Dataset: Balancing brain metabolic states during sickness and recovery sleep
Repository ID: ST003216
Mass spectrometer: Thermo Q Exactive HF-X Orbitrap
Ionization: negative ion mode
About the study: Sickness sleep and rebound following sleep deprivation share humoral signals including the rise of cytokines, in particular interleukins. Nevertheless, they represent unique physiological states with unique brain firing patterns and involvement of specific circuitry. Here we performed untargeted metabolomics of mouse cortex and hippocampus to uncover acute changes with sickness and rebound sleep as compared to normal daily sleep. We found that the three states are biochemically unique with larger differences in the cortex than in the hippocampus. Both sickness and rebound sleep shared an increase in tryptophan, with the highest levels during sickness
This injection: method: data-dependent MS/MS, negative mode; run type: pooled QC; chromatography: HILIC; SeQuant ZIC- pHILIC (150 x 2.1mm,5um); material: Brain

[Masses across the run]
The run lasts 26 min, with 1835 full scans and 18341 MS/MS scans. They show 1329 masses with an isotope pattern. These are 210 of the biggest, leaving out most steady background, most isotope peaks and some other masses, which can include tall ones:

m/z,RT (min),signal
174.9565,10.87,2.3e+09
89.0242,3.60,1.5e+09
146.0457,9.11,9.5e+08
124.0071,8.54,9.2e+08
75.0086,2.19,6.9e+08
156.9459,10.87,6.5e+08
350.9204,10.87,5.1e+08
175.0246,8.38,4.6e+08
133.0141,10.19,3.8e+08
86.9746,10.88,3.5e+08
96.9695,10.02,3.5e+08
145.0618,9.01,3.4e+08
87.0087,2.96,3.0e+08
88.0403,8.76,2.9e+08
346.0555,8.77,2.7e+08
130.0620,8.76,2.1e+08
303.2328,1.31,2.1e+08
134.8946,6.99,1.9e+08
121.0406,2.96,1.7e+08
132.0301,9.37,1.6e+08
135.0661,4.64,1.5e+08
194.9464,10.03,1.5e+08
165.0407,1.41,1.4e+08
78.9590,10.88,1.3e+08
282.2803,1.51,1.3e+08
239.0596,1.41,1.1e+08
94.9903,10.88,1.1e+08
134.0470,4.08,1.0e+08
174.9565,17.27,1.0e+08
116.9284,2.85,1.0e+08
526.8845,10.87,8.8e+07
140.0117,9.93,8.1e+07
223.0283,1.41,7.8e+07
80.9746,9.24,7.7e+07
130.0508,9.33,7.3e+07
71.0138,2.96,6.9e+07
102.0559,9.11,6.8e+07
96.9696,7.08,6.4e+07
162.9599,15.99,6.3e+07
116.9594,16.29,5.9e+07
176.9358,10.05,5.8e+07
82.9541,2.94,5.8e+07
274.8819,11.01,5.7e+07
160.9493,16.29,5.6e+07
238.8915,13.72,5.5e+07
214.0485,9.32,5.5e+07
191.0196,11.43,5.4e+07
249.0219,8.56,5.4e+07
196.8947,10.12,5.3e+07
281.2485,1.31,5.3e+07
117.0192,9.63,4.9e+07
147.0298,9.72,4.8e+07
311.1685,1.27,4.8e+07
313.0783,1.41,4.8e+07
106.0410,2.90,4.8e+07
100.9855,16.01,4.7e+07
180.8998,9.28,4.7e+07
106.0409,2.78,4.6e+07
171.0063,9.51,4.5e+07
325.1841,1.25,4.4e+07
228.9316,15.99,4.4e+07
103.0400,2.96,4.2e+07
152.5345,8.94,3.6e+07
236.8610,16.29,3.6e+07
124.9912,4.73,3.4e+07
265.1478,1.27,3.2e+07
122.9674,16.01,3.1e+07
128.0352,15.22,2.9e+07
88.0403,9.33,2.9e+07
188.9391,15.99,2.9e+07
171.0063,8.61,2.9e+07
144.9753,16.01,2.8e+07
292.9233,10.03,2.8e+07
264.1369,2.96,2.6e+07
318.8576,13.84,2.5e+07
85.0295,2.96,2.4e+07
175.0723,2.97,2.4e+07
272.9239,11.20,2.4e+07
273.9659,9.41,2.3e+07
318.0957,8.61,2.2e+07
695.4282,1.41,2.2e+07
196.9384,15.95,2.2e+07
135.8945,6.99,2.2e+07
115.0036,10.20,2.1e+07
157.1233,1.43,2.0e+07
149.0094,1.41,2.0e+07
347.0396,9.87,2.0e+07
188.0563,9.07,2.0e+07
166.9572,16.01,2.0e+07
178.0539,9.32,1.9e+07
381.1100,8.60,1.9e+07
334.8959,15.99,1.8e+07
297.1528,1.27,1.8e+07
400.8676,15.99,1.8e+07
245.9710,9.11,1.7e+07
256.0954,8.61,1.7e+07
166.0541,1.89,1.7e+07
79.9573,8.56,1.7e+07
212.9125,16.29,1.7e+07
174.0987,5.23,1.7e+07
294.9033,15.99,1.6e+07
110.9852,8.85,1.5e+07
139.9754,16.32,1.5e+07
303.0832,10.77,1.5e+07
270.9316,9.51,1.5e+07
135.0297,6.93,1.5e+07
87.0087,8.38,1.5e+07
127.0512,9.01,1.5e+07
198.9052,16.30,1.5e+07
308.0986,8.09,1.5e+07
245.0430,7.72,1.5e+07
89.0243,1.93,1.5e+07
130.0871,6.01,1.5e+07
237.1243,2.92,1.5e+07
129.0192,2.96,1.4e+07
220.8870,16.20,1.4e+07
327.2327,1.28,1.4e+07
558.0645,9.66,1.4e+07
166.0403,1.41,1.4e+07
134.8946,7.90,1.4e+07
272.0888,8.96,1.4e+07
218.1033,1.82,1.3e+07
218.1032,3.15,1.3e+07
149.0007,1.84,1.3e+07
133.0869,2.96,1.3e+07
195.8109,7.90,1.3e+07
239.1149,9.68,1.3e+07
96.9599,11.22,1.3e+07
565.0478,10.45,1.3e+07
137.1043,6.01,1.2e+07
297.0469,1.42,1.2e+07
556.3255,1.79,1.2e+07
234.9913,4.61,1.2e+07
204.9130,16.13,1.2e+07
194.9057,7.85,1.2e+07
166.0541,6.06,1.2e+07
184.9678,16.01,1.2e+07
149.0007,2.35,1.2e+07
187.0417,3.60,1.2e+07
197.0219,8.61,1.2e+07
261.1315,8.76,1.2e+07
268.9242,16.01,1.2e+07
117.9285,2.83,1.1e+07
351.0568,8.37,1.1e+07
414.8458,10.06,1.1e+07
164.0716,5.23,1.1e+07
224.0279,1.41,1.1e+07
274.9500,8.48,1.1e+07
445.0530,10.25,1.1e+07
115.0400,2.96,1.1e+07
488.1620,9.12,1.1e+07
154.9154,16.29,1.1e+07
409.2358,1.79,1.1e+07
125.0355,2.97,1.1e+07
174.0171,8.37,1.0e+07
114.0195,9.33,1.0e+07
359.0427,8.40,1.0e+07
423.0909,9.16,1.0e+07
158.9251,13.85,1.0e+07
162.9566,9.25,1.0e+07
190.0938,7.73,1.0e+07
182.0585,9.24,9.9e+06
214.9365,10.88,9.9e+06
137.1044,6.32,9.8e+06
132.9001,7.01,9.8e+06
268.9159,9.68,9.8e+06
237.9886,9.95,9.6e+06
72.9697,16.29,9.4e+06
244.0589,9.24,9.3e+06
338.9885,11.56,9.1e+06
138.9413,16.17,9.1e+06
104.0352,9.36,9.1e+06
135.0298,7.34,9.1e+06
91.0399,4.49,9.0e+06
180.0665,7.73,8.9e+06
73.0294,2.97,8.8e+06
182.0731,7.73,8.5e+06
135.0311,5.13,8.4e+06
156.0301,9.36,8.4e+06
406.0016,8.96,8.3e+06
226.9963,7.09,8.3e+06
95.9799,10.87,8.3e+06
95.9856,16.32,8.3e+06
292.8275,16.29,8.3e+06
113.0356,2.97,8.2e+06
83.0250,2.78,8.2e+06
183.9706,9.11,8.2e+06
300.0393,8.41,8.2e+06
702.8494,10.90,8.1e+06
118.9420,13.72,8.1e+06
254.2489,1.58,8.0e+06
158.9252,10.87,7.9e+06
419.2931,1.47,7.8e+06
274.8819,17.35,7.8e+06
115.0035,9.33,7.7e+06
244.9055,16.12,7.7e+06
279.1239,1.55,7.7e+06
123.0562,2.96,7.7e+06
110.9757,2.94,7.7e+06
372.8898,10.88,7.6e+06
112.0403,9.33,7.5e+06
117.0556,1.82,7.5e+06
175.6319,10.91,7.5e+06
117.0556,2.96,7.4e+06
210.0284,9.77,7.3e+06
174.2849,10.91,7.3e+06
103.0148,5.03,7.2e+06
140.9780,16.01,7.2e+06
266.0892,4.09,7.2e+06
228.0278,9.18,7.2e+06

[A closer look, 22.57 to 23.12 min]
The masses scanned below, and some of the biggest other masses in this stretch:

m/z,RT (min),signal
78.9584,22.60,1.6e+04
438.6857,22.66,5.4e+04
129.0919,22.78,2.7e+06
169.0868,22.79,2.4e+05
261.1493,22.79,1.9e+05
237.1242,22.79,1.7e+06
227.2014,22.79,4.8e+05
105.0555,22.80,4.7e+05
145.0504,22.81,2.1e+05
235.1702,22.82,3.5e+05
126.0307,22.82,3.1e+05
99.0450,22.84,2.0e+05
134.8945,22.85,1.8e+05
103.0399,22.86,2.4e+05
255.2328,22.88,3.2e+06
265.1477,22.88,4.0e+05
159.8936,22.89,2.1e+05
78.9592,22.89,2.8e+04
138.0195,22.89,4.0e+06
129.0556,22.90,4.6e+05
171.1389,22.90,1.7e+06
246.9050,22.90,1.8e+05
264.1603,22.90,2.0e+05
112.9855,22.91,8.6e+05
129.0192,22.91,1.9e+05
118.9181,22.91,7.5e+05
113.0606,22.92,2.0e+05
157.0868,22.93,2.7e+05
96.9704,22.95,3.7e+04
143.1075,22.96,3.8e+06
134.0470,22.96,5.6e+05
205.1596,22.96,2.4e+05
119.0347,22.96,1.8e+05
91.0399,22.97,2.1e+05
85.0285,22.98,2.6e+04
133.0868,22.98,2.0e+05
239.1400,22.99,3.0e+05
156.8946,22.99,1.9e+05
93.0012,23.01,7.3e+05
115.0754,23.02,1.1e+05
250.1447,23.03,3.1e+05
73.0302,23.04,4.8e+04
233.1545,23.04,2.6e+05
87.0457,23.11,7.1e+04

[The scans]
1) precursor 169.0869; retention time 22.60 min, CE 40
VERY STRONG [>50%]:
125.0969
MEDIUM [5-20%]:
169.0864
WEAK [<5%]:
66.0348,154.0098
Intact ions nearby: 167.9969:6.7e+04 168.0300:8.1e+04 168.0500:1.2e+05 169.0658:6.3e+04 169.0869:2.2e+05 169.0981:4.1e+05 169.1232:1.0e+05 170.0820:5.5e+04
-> Composition C9H13O3-; not identified further.
Peaks:
- 169.0864: C9H13O3- (precursor)
- 125.0969: C8H13O-

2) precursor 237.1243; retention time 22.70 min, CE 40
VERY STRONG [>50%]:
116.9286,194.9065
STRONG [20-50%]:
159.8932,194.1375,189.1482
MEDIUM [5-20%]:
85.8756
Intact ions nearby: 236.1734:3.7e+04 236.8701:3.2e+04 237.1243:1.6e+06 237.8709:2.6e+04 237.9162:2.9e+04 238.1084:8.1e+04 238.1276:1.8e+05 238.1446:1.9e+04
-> Composition C12H17N2O3-; not identified further. A better scan would help confirm this. Some main peaks are unassigned, so the spectrum may be mixed.

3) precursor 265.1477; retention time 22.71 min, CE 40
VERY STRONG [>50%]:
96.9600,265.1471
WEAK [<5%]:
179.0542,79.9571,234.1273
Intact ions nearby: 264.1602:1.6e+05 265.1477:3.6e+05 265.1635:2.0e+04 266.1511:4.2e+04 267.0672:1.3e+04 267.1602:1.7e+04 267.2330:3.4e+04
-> Ion C12H25O4S-, likely [M-H]- of C12H26O4S; structure open. Likely class: Organic sulfuric acids and derivatives.
Peaks:
- 265.1471: C12H25O4S- (precursor)
- 96.9600: HO4S-

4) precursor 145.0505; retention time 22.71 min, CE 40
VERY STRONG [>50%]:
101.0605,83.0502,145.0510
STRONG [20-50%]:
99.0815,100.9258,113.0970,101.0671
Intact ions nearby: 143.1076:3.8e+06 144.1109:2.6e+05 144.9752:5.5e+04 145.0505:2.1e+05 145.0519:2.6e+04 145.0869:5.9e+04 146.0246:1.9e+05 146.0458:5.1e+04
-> Composition C6H9O4-; not identified further.
Peaks:
- 145.0510: C6H9O4- (precursor)
- 101.0605: C5H9O2-
- 83.0502: C5H7O-

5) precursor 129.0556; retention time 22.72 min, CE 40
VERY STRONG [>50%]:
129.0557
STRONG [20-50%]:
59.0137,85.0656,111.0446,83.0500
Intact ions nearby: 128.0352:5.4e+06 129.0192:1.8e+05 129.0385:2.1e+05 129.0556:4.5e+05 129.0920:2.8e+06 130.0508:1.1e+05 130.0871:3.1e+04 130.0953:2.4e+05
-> Composition C6H9O3-; not identified further. A better scan would help confirm this. The spectrum may be mixed.
Peaks:
- 129.0557: C6H9O3- (precursor)
- 111.0446: C6H7O2-
- 85.0656: C5H9O-
- 83.0500: C5H7O-
- 59.0137: C2H3O2-

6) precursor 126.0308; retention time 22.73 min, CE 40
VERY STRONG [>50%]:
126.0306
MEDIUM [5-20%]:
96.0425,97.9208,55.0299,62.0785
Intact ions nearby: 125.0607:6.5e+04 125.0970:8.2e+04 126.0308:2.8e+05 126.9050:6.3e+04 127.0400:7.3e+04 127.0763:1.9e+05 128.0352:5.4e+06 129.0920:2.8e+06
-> Ion C4H4N3O2-, likely [M-H]- of C4H5N3O2; structure open.

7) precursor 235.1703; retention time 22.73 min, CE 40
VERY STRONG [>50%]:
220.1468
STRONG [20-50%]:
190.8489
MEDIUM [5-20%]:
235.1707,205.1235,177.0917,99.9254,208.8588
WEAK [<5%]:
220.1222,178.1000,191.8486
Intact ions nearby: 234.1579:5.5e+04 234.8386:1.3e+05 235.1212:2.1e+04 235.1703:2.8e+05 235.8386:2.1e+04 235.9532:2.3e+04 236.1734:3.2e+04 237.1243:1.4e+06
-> Ion C15H23O2-, likely [M-H]- of C15H24O2; structure open. Likely class: Phenols.
Peaks:
- 235.1707: C15H23O2- (precursor)
- 220.1468: C14H20O2-•
- 205.1235: C13H17O2-
- 177.0917: C11H13O2-
Structure candidates for C15H24O2 [M-H]-, most likely first:
- 31% 2,6-di-tert-butyl-4-methoxyphenol, COc1cc(C(C)(C)C)c(O)c(C(C)(C)C)c1
- 16% 2,5-Di-tert-butyl-4-methoxyphenol, COc1cc(C(C)(C)C)c(O)cc1C(C)(C)C
- 53% none of these

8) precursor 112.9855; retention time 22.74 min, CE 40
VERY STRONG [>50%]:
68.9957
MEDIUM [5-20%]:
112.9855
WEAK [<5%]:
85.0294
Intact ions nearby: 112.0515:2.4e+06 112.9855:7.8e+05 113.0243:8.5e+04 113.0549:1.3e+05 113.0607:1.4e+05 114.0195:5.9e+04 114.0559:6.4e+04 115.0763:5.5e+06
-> [M-H]- of C2HF3O2; best candidate, uncertain: Trifluoroacetic acid, O=C(O)C(F)(F)F.
Peaks:
- 112.9855: C2F3O2- (precursor)
- 68.9957: CF3-
Structure candidates for C2HF3O2 [M-H]-, most likely first:
- 54% Trifluoroacetic acid, O=C(O)C(F)(F)F
- 10% 2,2-difluoro-2-hydroxyacetyl fluoride, O=C(F)C(O)(F)F
- 4% 3,3,4-trifluorodioxetane, FC1OOC1(F)F
- 32% none of these

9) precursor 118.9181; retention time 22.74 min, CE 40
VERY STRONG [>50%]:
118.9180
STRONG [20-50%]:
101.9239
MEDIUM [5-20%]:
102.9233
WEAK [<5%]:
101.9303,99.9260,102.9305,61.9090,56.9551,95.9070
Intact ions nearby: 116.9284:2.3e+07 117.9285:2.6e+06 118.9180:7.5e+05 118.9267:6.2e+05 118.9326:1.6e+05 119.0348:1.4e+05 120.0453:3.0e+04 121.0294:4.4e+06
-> Likely inorganic or metal-containing ion. The spectrum may be mixed.

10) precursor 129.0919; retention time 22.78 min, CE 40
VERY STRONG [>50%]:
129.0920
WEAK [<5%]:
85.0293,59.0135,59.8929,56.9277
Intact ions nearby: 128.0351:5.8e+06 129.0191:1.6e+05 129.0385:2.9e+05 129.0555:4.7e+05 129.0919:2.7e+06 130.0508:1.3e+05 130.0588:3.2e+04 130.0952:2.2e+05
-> Ion C7H13O2-, likely [M-H]- of C7H14O2; structure open.
Peaks:
- 129.0920: C7H13O2- (precursor)
- 85.0293: C4H5O2-
- 59.0135: C2H3O2-

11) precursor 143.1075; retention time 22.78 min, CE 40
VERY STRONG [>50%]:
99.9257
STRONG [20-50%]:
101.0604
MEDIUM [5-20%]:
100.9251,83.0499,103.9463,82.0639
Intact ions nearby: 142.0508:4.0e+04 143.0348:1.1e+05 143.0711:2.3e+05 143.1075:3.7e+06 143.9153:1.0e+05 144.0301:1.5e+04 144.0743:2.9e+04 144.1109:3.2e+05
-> Ion C8H15O2-, likely [M-H]- of C8H16O2; structure open. Some main peaks are unassigned, so the spectrum may be mixed.

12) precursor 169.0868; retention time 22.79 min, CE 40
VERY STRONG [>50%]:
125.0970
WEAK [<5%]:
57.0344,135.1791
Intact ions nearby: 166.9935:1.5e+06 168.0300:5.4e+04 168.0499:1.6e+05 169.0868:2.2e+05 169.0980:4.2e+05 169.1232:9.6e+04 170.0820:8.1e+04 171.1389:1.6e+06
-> Ion C9H13O3-, likely [M-H]- of C9H14O3; structure open.
Peaks:
- 125.0970: C8H13O-
- 57.0344: C3H5O-
Structure candidates for C9H14O3 [M-H]-, most likely first:
- 6% 2-acetyl-1-propan-2-ylcyclopropane-1-carboxylic acid, CC(=O)C1CC1(C(=O)O)C(C)C
- 5% 5-pentanoyloxolan-2-one, CCCCC(=O)C1CCC(=O)O1
- 89% none of these

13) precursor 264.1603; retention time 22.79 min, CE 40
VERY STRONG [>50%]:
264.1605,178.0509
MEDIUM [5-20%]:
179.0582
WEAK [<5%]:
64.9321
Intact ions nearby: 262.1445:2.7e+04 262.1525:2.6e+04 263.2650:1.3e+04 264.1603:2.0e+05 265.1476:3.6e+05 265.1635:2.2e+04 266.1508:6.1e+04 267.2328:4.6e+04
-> Ion C15H22NO3-, likely [M-H]- of C15H23NO3; structure open.
Peaks:
- 264.1605: C15H22NO3- (precursor)
- 179.0582: C9H9NO3-•
- 178.0509: C9H8NO3-

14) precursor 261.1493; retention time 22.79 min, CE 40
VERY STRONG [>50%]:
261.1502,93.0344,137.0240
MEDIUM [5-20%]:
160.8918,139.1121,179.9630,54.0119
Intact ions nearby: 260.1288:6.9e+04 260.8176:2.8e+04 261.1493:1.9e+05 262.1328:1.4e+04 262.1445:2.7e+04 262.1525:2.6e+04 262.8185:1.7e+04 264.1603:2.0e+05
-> Ion C16H21O3-, likely [M-H]- of C16H22O3; structure open.
Peaks:
- 261.1502: C16H21O3- (precursor)
- 139.1121: C9H15O-
- 137.0240: C7H5O3-
- 93.0344: C6H5O-
Structure candidates for C16H22O3 [M-H]-, most likely first:
- 53% Homosalate, CC1CC(OC(=O)c2ccccc2O)CC(C)(C)C1
- 47% none of these

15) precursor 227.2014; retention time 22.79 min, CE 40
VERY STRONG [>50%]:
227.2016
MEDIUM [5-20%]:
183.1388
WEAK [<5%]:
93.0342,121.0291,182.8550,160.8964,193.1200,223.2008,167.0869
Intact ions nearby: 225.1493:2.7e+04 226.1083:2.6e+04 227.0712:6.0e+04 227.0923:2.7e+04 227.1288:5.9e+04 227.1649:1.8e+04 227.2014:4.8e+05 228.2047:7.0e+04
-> Composition C14H27O2-; not identified further. A better scan would help confirm this.

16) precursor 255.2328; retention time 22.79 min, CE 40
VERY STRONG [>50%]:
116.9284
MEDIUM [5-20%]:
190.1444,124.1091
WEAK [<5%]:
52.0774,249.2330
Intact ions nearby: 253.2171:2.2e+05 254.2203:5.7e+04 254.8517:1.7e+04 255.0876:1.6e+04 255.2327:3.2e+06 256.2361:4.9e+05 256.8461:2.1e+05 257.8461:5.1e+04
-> Composition C16H31O2-; not identified further. Some main peaks are unassigned, so the spectrum may be mixed.

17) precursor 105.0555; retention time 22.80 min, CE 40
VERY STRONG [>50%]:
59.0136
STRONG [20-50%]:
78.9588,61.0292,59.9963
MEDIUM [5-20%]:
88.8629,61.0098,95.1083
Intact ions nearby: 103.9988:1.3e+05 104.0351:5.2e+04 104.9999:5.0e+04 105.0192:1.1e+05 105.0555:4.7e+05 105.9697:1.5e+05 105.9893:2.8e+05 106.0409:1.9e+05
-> Tentatively Diethylene glycol, OCCOCCO or a related isomer (C4H10O3, [M-H]-).
Peaks:
- 61.0292: C2H5O2-
- 59.0136: C2H3O2-
Structure candidates for C4H10O3 [M-H]-, most likely first:
- 46% Diethylene glycol, OCCOCCO
- 54% none of these

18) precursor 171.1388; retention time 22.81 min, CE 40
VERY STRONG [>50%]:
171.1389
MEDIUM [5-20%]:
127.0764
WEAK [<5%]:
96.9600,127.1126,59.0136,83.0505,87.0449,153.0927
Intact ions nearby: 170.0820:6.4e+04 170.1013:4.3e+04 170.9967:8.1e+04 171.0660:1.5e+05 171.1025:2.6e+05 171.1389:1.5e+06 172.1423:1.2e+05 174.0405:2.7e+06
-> Ion C10H19O2-, likely [M-H]- of C10H20O2; structure open.
Peaks:
- 171.1389: C10H19O2- (precursor)
- 127.1126: C8H15O-
- 127.0764: C7H11O2-
- 87.0449: C4H7O2-
- 83.0505: C5H7O-
- 59.0136: C2H3O2-

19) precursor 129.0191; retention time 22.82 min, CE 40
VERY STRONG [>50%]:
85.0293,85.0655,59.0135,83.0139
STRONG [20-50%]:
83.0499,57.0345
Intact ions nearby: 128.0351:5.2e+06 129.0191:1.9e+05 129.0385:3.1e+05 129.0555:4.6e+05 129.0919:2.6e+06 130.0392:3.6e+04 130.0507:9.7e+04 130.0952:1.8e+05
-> Composition C5H5O4-; not identified further.
Peaks:
- 85.0293: C4H5O2-
- 83.0139: C4H3O2-
- 59.0135: C2H3O2-
- 57.0345: C3H5O-

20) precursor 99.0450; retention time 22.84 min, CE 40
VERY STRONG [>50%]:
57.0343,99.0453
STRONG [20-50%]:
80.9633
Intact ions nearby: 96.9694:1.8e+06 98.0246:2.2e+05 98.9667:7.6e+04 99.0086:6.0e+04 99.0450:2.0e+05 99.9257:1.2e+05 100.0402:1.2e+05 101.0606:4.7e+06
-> Ion C5H7O2-, likely [M-H]- of C5H8O2; structure open. Likely class: Organooxygen compounds.
Peaks:
- 99.0453: C5H7O2- (precursor)
- 57.0343: C3H5O-

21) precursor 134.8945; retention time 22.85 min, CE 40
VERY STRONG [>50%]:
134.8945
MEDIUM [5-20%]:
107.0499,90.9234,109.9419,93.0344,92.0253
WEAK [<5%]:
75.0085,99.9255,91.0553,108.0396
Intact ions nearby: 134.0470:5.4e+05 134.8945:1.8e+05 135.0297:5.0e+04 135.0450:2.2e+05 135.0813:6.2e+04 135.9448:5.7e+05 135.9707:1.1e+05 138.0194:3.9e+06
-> Unknown. The spectrum may be mixed.

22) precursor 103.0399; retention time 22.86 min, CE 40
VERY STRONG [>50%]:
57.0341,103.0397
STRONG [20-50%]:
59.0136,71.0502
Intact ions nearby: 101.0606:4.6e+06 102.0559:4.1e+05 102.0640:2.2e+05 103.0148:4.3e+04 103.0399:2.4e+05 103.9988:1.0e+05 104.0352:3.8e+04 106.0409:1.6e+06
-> Composition C4H7O3-; not identified further.
Peaks:
- 103.0397: C4H7O3- (precursor)
- 59.0136: C2H3O2-
- 57.0341: C3H5O-

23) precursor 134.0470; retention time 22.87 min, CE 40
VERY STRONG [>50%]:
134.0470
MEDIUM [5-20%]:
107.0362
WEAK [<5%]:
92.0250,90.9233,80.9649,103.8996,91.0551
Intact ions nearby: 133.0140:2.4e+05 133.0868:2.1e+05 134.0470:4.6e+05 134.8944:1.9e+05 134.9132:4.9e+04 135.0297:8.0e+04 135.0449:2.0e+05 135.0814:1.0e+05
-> Composition C5H4N5-; not identified further.
Peaks:
- 134.0470: C5H4N5- (precursor)
- 107.0362: C4H3N4-
- 92.0250: C4H2N3-

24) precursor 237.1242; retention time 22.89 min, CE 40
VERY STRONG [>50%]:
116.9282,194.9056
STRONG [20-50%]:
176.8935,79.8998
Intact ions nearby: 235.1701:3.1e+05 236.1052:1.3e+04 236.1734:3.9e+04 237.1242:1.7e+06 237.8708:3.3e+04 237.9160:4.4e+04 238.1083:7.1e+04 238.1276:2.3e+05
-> Ion formula probably C12H17N2O3-. Some main peaks are unassigned, so the spectrum may be mixed.

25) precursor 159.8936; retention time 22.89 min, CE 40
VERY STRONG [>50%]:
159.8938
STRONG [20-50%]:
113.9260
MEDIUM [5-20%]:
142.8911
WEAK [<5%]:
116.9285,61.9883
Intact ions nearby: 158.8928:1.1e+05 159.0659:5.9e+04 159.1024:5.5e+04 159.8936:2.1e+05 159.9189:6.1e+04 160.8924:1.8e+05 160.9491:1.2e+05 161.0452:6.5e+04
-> Likely inorganic or metal-containing ion.

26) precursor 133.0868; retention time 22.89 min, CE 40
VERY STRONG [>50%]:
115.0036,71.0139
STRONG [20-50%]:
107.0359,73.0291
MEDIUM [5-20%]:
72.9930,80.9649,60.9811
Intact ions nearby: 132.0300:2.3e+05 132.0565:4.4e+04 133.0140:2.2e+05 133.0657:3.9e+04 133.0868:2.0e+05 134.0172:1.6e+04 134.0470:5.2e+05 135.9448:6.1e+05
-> Ion formula probably C6H13O3-. The spectrum may be mixed.

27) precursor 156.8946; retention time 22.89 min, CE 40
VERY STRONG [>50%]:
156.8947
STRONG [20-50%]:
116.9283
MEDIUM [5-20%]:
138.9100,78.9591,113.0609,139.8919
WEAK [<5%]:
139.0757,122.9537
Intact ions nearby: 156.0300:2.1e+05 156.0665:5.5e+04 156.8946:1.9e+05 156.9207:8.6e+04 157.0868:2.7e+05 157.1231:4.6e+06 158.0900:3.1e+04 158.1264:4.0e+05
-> Likely inorganic or metal-containing ion. The spectrum may be mixed.

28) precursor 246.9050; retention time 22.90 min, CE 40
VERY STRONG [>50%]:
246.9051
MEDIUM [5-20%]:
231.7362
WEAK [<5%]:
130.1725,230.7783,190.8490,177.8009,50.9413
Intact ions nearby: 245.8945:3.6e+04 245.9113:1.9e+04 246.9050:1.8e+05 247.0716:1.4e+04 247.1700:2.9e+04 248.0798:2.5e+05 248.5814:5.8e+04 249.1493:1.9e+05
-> Likely inorganic or metal-containing ion.

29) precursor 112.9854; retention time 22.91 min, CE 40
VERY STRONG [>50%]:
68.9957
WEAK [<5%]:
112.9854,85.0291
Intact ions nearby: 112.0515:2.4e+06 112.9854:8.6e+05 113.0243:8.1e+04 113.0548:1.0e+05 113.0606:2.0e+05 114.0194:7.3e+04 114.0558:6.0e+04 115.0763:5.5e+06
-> Tentatively Trifluoroacetic acid, O=C(O)C(F)(F)F or a related isomer (C2HF3O2, [M-H]-).
Peaks:
- 112.9854: C2F3O2- (precursor)
- 68.9957: CF3-
Structure candidates for C2HF3O2 [M-H]-, most likely first:
- 49% Trifluoroacetic acid, O=C(O)C(F)(F)F
- 51% none of these

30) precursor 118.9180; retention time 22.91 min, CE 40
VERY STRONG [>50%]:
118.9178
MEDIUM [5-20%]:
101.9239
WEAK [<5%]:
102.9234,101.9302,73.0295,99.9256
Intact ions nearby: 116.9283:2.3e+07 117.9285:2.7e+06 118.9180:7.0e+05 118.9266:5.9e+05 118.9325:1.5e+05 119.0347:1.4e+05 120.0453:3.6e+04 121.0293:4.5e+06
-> Likely inorganic or metal-containing ion. The spectrum may be mixed.

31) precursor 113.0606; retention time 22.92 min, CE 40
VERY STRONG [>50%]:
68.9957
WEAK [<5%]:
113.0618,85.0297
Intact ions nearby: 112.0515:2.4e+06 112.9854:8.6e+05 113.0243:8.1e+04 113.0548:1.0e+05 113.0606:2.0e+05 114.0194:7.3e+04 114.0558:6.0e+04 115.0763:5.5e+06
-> Ion C6H9O2-, likely [M-H]- of C6H10O2; structure open. Some main peaks are unassigned, so the spectrum may be mixed. The spectrum may be mixed.

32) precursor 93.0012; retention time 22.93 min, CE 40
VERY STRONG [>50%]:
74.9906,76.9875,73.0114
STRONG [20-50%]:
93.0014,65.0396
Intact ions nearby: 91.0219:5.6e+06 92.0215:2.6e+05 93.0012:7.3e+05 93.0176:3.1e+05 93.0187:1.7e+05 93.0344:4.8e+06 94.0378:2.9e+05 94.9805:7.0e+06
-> Ion formula probably C2H5O2S-. This ion alone may not settle the call. The spectrum may be mixed.

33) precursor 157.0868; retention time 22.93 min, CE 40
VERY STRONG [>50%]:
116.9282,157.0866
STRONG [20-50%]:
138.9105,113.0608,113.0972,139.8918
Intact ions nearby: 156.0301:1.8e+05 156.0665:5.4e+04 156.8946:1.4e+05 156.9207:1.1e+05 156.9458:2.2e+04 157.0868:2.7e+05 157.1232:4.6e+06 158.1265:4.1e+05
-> Composition C8H13O3-; not identified further. The spectrum may be mixed.

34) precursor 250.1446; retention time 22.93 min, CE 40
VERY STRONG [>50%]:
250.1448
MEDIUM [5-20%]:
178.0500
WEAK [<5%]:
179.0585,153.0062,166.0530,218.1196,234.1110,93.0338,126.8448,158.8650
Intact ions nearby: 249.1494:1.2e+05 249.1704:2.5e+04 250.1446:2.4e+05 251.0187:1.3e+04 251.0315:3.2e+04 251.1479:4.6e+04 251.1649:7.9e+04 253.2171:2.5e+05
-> Ion C14H20NO3-, likely [M-H]- of C14H21NO3; structure open. A better scan would help confirm this.
Peaks:
- 250.1448: C14H20NO3- (precursor)
- 179.0585: C9H9NO3-•
- 178.0500: C9H8NO3-
- 93.0338: C6H5O-

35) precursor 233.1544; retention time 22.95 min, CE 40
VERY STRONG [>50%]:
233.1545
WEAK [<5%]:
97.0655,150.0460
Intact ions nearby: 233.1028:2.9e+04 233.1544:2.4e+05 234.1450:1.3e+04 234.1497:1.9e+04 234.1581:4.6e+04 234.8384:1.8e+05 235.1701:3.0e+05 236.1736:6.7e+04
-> Composition C15H21O2-; not identified further. A better scan would help confirm this.
Peaks:
- 233.1545: C15H21O2- (precursor)
- 97.0655: C6H9O-

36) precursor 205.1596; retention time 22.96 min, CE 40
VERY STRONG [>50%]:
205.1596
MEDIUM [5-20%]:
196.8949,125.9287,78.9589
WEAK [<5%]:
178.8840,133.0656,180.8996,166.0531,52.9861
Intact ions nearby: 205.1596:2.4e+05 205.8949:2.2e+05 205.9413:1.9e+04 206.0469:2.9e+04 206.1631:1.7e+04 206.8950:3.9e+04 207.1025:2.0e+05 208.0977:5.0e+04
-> Ion formula probably C14H21O-. This spectrum alone may not be enough to confirm it.

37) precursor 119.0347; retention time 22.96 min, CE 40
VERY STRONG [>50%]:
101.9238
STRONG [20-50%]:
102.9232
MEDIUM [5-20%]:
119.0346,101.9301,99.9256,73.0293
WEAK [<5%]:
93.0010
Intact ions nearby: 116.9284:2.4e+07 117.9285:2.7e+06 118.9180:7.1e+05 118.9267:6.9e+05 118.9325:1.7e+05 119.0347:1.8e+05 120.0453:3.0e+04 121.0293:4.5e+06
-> Likely inorganic or metal-containing ion. The spectrum may be mixed.

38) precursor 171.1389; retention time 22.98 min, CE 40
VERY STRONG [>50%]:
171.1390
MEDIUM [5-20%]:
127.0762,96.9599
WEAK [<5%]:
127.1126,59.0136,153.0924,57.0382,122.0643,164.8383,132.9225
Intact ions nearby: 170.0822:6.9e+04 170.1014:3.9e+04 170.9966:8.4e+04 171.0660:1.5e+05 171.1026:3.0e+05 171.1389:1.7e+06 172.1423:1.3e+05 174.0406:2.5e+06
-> Ion C10H19O2-, likely [M-H]- of C10H20O2; structure open.

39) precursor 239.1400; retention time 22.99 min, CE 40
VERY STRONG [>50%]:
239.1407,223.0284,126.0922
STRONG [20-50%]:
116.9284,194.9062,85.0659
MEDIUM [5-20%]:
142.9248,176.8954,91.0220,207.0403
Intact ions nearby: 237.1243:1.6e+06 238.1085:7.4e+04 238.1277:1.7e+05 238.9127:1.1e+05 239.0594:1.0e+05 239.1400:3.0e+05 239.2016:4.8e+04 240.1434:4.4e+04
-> Low-mass fragments fit 126.0922 C7H12NO-, 85.0659 C5H9O-. The spectrum may be mixed.

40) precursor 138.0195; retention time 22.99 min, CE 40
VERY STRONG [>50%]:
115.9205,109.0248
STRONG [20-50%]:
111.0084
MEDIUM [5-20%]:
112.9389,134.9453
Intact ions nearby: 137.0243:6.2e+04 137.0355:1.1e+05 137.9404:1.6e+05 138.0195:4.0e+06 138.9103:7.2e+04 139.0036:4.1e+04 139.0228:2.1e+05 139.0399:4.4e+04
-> Ion C6H4NO3-, likely [M-H]- of C6H5NO3; structure open. Some main peaks are unassigned, so the spectrum may be mixed.

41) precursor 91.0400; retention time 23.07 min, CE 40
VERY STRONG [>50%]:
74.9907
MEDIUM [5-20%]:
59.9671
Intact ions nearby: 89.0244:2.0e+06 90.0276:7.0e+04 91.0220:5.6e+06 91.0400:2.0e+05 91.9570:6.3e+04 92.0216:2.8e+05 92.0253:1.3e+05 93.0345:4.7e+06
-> Ion C3H7O3-, likely [M-H]- of C3H8O3; structure open. Some main peaks are unassigned, so the spectrum may be mixed. The spectrum may be mixed.

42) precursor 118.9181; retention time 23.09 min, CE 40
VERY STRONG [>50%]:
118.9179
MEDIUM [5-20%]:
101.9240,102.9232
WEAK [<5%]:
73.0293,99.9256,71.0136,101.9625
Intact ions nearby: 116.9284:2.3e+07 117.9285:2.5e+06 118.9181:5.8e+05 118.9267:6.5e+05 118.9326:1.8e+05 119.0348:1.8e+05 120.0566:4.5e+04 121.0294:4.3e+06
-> Likely inorganic or metal-containing ion. The spectrum may be mixed.

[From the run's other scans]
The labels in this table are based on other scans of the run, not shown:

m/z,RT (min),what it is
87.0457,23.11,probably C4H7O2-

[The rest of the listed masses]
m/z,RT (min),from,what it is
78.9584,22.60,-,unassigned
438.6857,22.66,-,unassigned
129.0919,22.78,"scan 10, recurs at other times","probably C7H14O2 [M-H]- (perhaps background, or a peak's tail)"
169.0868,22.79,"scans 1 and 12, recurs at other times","probably C9H14O3 [M-H]- (perhaps background, or a peak's tail)"
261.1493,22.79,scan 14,probably C16H22O3 [M-H]-
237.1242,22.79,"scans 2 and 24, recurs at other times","probably C12H17N2O3- (the spectrum may be mixed) (perhaps background, or a peak's tail)"
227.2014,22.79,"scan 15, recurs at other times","probably C14H27O2- (perhaps background, or a peak's tail)"
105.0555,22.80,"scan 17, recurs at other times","tentatively Diethylene glycol or an isomer, C4H10O3 [M-H]-, usually a lab contaminant (perhaps background, or a peak's tail)"
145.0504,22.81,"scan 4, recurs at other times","C6H9O4- (perhaps background, or a peak's tail)"
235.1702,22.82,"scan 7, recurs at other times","probably C15H24O2 [M-H]- (perhaps background, or a peak's tail)"
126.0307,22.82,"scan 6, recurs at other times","probably C4H5N3O2 [M-H]- (perhaps background, or a peak's tail)"
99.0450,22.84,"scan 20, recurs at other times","probably C5H8O2 [M-H]- (perhaps background, or a peak's tail)"
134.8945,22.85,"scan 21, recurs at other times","unassigned (perhaps background, or a peak's tail)"
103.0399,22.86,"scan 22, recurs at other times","C4H7O3- (perhaps background, or a peak's tail)"
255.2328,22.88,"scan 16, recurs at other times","probably C16H31O2- (the spectrum may be mixed) (perhaps background, or a peak's tail)"
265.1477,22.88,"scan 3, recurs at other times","probably C12H26O4S [M-H]- (perhaps background, or a peak's tail)"
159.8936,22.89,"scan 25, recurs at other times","probably an inorganic or metal-containing ion (perhaps background, or a peak's tail)"
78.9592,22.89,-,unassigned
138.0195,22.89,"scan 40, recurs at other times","probably C6H5NO3 [M-H]- (the spectrum may be mixed) (perhaps background, or a peak's tail)"
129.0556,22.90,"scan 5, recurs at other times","probably C6H9O3- (the spectrum may be mixed) (perhaps background, or a peak's tail)"
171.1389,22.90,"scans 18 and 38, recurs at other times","probably C10H20O2 [M-H]- (perhaps background, or a peak's tail)"
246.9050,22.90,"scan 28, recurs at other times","probably an inorganic or metal-containing ion (perhaps background, or a peak's tail)"
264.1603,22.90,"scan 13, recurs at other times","probably C15H23NO3 [M-H]- (perhaps background, or a peak's tail)"
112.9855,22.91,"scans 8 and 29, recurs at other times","tentatively Trifluoroacetic acid, C2HF3O2 [M-H]-, usually a lab contaminant (perhaps background, or a peak's tail)"
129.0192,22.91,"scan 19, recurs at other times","C5H5O4- (perhaps background, or a peak's tail)"
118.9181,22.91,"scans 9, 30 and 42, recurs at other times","probably an inorganic or metal-containing ion (perhaps background, or a peak's tail)"
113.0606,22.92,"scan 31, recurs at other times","probably C6H10O2 [M-H]- (the spectrum may be mixed) (perhaps background, or a peak's tail)"
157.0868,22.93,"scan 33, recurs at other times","probably C8H13O3- (the spectrum may be mixed) (perhaps background, or a peak's tail)"
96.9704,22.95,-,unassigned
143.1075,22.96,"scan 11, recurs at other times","probably C8H16O2 [M-H]- (the spectrum may be mixed) (perhaps background, or a peak's tail)"
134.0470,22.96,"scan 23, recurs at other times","C5H4N5- (perhaps background, or a peak's tail)"
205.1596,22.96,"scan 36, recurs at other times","tentatively C14H21O- (perhaps background, or a peak's tail)"
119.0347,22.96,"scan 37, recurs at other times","probably an inorganic or metal-containing ion (perhaps background, or a peak's tail)"
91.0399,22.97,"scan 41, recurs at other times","probably C3H8O3 [M-H]- (the spectrum may be mixed) (perhaps background, or a peak's tail)"
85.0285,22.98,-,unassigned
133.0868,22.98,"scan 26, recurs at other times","tentatively C6H13O3- (the spectrum may be mixed) (perhaps background, or a peak's tail)"
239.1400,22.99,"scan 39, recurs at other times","unassigned (perhaps background, or a peak's tail)"
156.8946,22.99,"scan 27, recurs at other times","probably an inorganic or metal-containing ion (perhaps background, or a peak's tail)"
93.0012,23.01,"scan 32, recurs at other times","tentatively C2H5O2S- (the spectrum may be mixed) (perhaps background, or a peak's tail)"
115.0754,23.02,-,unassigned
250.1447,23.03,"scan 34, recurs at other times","probably C14H21NO3 [M-H]- (perhaps background, or a peak's tail)"
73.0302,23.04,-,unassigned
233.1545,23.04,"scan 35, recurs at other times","probably C15H21O2- (perhaps background, or a peak's tail)"